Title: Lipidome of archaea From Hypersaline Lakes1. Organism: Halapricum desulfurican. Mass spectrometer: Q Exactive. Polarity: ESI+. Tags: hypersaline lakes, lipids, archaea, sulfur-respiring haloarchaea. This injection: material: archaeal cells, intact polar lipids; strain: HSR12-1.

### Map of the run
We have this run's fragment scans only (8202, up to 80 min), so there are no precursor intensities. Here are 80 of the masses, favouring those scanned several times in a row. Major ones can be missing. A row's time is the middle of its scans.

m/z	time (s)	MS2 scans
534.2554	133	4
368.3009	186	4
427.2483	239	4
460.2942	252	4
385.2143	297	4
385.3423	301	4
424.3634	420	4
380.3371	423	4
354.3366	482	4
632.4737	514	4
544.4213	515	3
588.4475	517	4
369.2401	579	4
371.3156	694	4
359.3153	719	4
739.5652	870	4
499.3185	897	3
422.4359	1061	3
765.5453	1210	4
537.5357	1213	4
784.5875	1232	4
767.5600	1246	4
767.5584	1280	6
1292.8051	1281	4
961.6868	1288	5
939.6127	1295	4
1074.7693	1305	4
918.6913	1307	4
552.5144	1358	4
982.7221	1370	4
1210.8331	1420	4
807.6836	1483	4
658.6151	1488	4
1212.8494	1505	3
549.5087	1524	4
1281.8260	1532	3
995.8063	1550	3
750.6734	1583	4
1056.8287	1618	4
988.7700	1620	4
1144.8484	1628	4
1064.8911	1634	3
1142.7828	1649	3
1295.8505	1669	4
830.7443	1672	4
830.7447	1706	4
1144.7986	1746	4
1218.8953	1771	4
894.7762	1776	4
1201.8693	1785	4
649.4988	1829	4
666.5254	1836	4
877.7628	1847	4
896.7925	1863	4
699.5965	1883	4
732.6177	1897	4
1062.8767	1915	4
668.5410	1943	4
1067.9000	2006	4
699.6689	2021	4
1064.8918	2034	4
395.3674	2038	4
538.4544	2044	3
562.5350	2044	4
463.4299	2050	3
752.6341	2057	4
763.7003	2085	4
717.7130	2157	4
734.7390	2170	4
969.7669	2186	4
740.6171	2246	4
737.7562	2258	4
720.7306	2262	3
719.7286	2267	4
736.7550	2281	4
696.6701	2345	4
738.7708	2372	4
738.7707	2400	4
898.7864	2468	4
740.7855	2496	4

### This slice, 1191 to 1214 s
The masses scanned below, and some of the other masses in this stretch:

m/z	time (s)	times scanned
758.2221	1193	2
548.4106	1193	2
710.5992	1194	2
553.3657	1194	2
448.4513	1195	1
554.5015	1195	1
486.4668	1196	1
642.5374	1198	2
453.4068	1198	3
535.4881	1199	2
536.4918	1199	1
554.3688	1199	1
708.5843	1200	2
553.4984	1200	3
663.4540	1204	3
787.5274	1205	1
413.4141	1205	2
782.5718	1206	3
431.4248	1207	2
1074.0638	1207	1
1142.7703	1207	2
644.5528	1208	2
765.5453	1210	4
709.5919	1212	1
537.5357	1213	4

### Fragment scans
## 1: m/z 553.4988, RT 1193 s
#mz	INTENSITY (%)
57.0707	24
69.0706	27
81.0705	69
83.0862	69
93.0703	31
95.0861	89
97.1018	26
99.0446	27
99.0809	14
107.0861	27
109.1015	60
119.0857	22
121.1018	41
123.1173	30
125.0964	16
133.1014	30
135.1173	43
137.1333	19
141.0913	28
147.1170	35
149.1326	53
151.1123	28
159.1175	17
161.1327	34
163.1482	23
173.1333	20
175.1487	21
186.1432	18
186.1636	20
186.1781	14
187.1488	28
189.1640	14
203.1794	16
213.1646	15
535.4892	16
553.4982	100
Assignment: Best ion formula, uncertain: C38H65O2+. Estimated probability 0.63.
Assigned peaks:
- 553.4982 C38H65O2+ precursor
- 535.4892 C38H63O+ (H2O lost)
- 213.1646 C16H21+
- 203.1794 C15H23+
- 189.1640 C14H21+
- 187.1488 C14H19+
- 175.1487 C13H19+
- 173.1333 C13H17+
- 163.1482 C12H19+
- 161.1327 C12H17+
- 159.1175 C12H15+
- 151.1123 C10H15O+
- 149.1326 C11H17+
- 147.1170 C11H15+
- 141.0913 C8H13O2+
- 137.1333 C10H17+
- 135.1173 C10H15+
- 133.1014 C10H13+
- 125.0964 C8H13O+
- 123.1173 C9H15+
- 121.1018 C9H13+
- 119.0857 C9H11+
- 109.1015 C8H13+
- 107.0861 C8H11+
- 99.0809 C6H11O+
- 99.0446 C5H7O2+
- 97.1018 C7H13+
- 95.0861 C7H11+
- 93.0703 C7H9+
- 83.0862 C6H11+
- 81.0705 C6H9+
- 69.0706 C5H9+
- 57.0707 C4H9+

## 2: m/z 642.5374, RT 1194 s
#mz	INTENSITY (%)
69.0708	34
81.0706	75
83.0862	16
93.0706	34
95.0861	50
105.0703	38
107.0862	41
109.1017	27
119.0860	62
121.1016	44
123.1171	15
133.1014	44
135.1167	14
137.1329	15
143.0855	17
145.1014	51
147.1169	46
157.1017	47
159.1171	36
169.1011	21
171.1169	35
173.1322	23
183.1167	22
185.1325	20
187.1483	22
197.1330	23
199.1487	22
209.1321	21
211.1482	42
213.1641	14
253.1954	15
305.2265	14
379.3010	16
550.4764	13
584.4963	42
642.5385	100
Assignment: Fragments with one fitting formula: 159.1171 C12H15+, 157.1017 C12H13+, 145.1014 C11H13+, 137.1329 C10H17+, 133.1014 C10H13+, 123.1171 C9H15+, 121.1016 C9H13+, 119.0860 C9H11+, 109.1017 C8H13+, 107.0862 C8H11+, 105.0703 C8H9+, 95.0861 C7H11+, 93.0706 C7H9+, 83.0862 C6H11+, 81.0706 C6H9+.

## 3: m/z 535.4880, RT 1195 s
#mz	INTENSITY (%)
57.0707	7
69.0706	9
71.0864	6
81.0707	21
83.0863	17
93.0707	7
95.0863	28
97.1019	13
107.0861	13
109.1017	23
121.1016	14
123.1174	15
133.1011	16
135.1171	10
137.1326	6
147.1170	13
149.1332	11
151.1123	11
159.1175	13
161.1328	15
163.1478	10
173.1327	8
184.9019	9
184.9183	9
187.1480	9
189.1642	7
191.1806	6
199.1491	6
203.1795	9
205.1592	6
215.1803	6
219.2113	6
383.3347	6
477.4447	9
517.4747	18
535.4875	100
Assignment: The ion is best explained as C38H63O+.
Assigned peaks:
- 535.4875 C38H63O+ precursor
- 219.2113 C16H27+
- 215.1803 C16H23+
- 205.1592 C14H21O+
- 203.1795 C15H23+
- 199.1491 C15H19+
- 191.1806 C14H23+
- 189.1642 C14H21+
- 173.1327 C13H17+
- 161.1328 C12H17+
- 159.1175 C12H15+
- 151.1123 C10H15O+
- 149.1332 C11H17+
- 147.1170 C11H15+
- 137.1326 C10H17+
- 135.1171 C10H15+
- 133.1011 C10H13+
- 123.1174 C9H15+
- 121.1016 C9H13+
- 109.1017 C8H13+
- 107.0861 C8H11+
- 97.1019 C7H13+
- 95.0863 C7H11+
- 93.0707 C7H9+
- 83.0863 C6H11+
- 81.0707 C6H9+
- 71.0864 C5H11+
- 69.0706 C5H9+
- 57.0707 C4H9+

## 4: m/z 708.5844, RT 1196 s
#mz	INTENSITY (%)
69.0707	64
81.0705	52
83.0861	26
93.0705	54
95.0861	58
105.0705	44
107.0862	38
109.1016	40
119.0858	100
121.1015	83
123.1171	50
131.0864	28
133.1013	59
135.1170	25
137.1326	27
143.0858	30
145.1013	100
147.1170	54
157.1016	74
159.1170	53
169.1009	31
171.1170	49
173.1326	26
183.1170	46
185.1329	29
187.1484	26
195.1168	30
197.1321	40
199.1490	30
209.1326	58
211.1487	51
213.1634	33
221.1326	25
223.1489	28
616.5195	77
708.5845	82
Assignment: Fragments with one fitting formula: 157.1016 C12H13+, 147.1170 C11H15+, 143.0858 C11H11+, 135.1170 C10H15+, 131.0864 C10H11+, 123.1171 C9H15+, 121.1015 C9H13+, 119.0858 C9H11+, 109.1016 C8H13+, 107.0862 C8H11+, 105.0705 C8H9+, 95.0861 C7H11+, 93.0705 C7H9+, 83.0861 C6H11+, 81.0705 C6H9+, 69.0707 C5H9+.

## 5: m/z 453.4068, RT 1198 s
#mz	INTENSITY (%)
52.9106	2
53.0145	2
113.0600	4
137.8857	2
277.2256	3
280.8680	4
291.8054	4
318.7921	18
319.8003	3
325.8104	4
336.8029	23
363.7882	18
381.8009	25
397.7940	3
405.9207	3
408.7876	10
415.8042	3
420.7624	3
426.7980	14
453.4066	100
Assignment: Best ion formula, uncertain: C30H54NaO+. This ion alone may not settle the call.

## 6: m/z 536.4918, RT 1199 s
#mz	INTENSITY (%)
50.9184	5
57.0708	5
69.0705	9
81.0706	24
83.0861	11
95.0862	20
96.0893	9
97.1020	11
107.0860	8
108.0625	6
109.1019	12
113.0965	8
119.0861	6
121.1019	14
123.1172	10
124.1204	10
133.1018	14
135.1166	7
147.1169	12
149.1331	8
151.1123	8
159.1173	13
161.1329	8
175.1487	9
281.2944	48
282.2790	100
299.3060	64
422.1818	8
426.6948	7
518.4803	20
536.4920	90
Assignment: Fragments with one fitting formula: 161.1329 C12H17+, 159.1173 C12H15+, 151.1123 C10H15O+, 149.1331 C11H17+, 133.1018 C10H13+, 123.1172 C9H15+, 121.1019 C9H13+, 119.0861 C9H11+, 113.0965 C7H13O+, 109.1019 C8H13+, 107.0860 C8H11+, 97.1020 C7H13+, 95.0862 C7H11+, 83.0861 C6H11+, 81.0706 C6H9+, 69.0705 C5H9+.

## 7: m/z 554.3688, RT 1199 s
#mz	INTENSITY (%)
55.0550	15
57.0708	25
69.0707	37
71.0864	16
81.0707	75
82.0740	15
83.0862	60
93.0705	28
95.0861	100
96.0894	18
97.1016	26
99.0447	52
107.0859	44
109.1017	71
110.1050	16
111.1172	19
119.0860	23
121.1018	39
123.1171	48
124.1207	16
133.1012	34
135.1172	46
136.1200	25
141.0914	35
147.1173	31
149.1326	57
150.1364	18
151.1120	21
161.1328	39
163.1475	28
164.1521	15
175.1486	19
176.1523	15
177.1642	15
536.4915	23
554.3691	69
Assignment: Formula candidates: C30H52NO8+ 0.41. Fragments with one fitting formula: 161.1328 C12H17+, 151.1120 C10H15O+, 147.1173 C11H15+, 141.0914 C8H13O2+, 135.1172 C10H15+, 123.1171 C9H15+, 121.1018 C9H13+, 119.0860 C9H11+, 111.1172 C8H15+, 109.1017 C8H13+, 107.0859 C8H11+, 99.0447 C5H7O2+, 97.1016 C7H13+, 95.0861 C7H11+, 93.0705 C7H9+, 83.0862 C6H11+, 81.0707 C6H9+, 71.0864 C5H11+.

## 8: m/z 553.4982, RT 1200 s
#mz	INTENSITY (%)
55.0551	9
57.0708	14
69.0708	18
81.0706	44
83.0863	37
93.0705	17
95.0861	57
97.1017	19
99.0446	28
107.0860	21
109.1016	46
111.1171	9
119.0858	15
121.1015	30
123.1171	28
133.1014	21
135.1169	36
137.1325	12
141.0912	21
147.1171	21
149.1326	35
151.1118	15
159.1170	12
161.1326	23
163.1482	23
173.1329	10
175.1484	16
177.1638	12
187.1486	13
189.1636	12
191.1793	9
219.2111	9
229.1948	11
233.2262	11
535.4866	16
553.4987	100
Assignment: Best ion formula, uncertain: C38H65O2+. Estimated probability 0.63.
Assigned peaks:
- 553.4987 C38H65O2+ precursor
- 219.2111 C16H27+
- 187.1486 C14H19+
- 177.1638 C13H21+
- 175.1484 C13H19+
- 173.1329 C13H17+
- 163.1482 C12H19+
- 161.1326 C12H17+
- 159.1170 C12H15+
- 151.1118 C10H15O+
- 149.1326 C11H17+
- 147.1171 C11H15+
- 141.0912 C8H13O2+
- 137.1325 C10H17+
- 135.1169 C10H15+
- 133.1014 C10H13+
- 123.1171 C9H15+
- 121.1015 C9H13+
- 119.0858 C9H11+
- 111.1171 C8H15+
- 109.1016 C8H13+
- 107.0860 C8H11+
- 99.0446 C5H7O2+
- 97.1017 C7H13+
- 95.0861 C7H11+
- 93.0705 C7H9+
- 83.0863 C6H11+
- 81.0706 C6H9+
- 69.0708 C5H9+
- 57.0708 C4H9+
- 55.0551 C4H7+

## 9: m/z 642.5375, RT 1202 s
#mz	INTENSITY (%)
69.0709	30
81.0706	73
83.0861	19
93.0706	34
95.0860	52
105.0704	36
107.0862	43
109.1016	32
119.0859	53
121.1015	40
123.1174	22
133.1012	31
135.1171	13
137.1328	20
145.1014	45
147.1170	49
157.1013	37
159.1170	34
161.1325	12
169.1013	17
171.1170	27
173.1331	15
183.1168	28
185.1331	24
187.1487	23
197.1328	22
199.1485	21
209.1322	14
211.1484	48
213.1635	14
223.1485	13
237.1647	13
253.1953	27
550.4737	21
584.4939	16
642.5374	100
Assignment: Fragments with one fitting formula: 173.1331 C13H17+, 145.1014 C11H13+, 137.1328 C10H17+, 135.1171 C10H15+, 123.1174 C9H15+, 121.1015 C9H13+, 119.0859 C9H11+, 109.1016 C8H13+, 107.0862 C8H11+, 105.0704 C8H9+, 95.0860 C7H11+, 93.0706 C7H9+, 83.0861 C6H11+, 81.0706 C6H9+.

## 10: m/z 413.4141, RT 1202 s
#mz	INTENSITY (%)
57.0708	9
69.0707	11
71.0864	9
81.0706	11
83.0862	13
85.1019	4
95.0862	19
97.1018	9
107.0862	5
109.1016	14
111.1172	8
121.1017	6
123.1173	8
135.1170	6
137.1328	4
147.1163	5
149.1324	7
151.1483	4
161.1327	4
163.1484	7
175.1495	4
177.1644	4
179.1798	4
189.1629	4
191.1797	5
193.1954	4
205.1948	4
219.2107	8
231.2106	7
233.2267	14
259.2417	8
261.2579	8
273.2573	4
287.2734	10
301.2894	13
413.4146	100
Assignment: Best ion formula, uncertain: C30H53+. Estimated probability 0.59.
Assigned peaks:
- 413.4146 C30H53+ precursor
- 233.2267 C17H29+ (C13H24 lost)
- 193.1954 C14H25+
- 191.1797 C14H23+
- 179.1798 C13H23+
- 177.1644 C13H21+
- 175.1495 C13H19+
- 163.1484 C12H19+
- 161.1327 C12H17+
- 151.1483 C11H19+
- 149.1324 C11H17+
- 137.1328 C10H17+
- 135.1170 C10H15+
- 123.1173 C9H15+
- 121.1017 C9H13+
- 111.1172 C8H15+
- 109.1016 C8H13+
- 107.0862 C8H11+
- 97.1018 C7H13+
- 95.0862 C7H11+
- 85.1019 C6H13+
- 83.0862 C6H11+
- 81.0706 C6H9+
- 71.0864 C5H11+
- 69.0707 C5H9+
- 57.0708 C4H9+

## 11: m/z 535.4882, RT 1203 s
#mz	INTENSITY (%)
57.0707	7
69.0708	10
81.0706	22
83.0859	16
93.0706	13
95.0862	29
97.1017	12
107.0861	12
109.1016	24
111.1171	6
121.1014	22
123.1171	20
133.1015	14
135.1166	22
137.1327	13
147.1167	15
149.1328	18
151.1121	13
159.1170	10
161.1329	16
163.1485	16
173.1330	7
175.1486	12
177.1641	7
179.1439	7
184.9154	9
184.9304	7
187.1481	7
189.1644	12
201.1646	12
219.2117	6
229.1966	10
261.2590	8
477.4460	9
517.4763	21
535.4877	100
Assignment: Fragments with one fitting formula: 173.1330 C13H17+, 163.1485 C12H19+, 161.1329 C12H17+, 151.1121 C10H15O+, 149.1328 C11H17+, 137.1327 C10H17+, 133.1015 C10H13+, 123.1171 C9H15+, 121.1014 C9H13+, 111.1171 C8H15+, 109.1016 C8H13+, 107.0861 C8H11+, 97.1017 C7H13+, 95.0862 C7H11+, 93.0706 C7H9+, 83.0859 C6H11+, 81.0706 C6H9+.

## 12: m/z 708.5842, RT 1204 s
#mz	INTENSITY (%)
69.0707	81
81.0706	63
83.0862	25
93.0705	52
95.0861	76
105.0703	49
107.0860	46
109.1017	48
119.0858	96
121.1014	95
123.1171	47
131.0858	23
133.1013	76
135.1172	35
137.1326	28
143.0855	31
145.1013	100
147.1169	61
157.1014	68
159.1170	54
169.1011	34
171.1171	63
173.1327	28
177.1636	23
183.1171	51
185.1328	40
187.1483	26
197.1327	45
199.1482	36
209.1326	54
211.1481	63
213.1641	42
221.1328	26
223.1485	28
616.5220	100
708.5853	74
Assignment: Fragments with one fitting formula: 135.1172 C10H15+, 131.0858 C10H11+, 123.1171 C9H15+, 121.1014 C9H13+, 119.0858 C9H11+, 109.1017 C8H13+, 107.0860 C8H11+, 105.0703 C8H9+, 95.0861 C7H11+, 93.0705 C7H9+, 83.0862 C6H11+, 81.0706 C6H9+.

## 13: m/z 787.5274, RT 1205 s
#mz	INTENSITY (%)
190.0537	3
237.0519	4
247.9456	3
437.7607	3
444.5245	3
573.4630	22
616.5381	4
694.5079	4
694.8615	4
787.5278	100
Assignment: Ion formula C51H72NaO5+; adduct and structure open. This ion alone may not settle the call.

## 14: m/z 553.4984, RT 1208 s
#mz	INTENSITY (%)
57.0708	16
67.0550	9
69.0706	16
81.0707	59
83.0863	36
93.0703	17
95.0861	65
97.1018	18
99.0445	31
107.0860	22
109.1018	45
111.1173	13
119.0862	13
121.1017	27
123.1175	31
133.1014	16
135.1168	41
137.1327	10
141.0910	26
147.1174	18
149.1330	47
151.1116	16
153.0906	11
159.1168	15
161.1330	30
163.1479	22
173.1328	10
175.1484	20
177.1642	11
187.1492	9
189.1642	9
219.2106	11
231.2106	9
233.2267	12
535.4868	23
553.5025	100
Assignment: Best ion formula, uncertain: C38H65O2+. Estimated probability 0.63.
Assigned peaks:
- 553.5025 C38H65O2+ precursor
- 233.2267 C17H29+
- 189.1642 C14H21+
- 187.1492 C14H19+
- 177.1642 C13H21+
- 175.1484 C13H19+
- 173.1328 C13H17+
- 161.1330 C12H17+
- 159.1168 C12H15+
- 151.1116 C10H15O+
- 149.1330 C11H17+
- 147.1174 C11H15+
- 141.0910 C8H13O2+
- 137.1327 C10H17+
- 135.1168 C10H15+
- 133.1014 C10H13+
- 123.1175 C9H15+
- 121.1017 C9H13+
- 119.0862 C9H11+
- 111.1173 C8H15+
- 109.1018 C8H13+
- 107.0860 C8H11+
- 99.0445 C5H7O2+
- 97.1018 C7H13+
- 95.0861 C7H11+
- 93.0703 C7H9+
- 83.0863 C6H11+
- 81.0707 C6H9+
- 69.0706 C5H9+
- 67.0550 C5H7+
- 57.0708 C4H9+

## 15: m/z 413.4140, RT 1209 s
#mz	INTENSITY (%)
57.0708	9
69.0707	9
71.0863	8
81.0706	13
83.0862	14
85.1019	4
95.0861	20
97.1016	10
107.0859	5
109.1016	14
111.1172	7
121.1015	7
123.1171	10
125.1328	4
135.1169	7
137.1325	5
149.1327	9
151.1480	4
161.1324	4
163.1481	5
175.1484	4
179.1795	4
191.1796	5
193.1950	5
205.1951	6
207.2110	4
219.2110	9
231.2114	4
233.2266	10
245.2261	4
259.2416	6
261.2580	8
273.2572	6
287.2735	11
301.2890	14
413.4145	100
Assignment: Best ion formula, uncertain: C30H53+. Estimated probability 0.59.
Assigned peaks:
- 413.4145 C30H53+ precursor
- 261.2580 C19H33+ (C11H20 lost)
- 233.2266 C17H29+ (C13H24 lost)
- 231.2114 C17H27+ (C13H26 lost)
- 219.2110 C16H27+ (C14H26 lost)
- 207.2110 C15H27+
- 205.1951 C15H25+
- 191.1796 C14H23+
- 179.1795 C13H23+
- 175.1484 C13H19+
- 163.1481 C12H19+
- 161.1324 C12H17+
- 151.1480 C11H19+
- 149.1327 C11H17+
- 137.1325 C10H17+
- 135.1169 C10H15+
- 125.1328 C9H17+
- 123.1171 C9H15+
- 121.1015 C9H13+
- 111.1172 C8H15+
- 109.1016 C8H13+
- 107.0859 C8H11+
- 97.1016 C7H13+
- 95.0861 C7H11+
- 85.1019 C6H13+
- 83.0862 C6H11+
- 81.0706 C6H9+
- 71.0863 C5H11+
- 69.0707 C5H9+
- 57.0708 C4H9+

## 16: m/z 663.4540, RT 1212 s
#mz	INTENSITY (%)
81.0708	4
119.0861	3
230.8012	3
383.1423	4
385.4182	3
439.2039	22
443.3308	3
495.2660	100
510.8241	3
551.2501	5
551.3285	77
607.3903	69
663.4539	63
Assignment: Likely Tris(2,4-di-tert-butylphenyl)phosphate, CC(C)(C)c1ccc(OP(=O)(Oc2ccc(C(C)(C)C)cc2C(C)(C)C)Oc2ccc(C(C)(C)C)cc2C(C)(C)C)c(C(C)(C)C)c1 (C42H63O4P, [M+H]+).

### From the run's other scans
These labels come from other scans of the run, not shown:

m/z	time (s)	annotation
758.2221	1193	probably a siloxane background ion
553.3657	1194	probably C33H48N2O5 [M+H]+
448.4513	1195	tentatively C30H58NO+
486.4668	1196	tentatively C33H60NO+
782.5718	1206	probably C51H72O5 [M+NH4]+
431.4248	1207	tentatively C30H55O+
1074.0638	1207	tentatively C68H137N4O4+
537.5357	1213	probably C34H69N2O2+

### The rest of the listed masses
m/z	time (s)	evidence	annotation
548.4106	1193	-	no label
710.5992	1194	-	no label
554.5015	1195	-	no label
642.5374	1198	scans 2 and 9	no label
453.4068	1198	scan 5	tentatively C30H54NaO+
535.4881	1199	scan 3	C38H63O+
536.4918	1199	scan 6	no label
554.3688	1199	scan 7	no label
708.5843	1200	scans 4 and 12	no label
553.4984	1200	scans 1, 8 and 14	tentatively C38H65O2+
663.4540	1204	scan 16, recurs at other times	likely Tris(2,4-di-tert-butylphenyl)phosphate, C42H63O4P [M+H]+, usually a lab contaminant (perhaps background, or a peak's tail)
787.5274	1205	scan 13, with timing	probably [M+Na]+ of the molecule that gives 782.5718 (C51H72O5)
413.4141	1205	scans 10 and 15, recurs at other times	tentatively C30H53+ (perhaps background, or a peak's tail)
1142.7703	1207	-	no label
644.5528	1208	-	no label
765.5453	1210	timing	probably [M+H]+ of the molecule that gives 782.5718 (C51H72O5)
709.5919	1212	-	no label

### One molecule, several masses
- At 1206 s, 3 masses probably come from one molecule, C51H72O5: 782.5718 [M+NH4]+, 765.5453 [M+H]+ and 787.5274 [M+Na]+.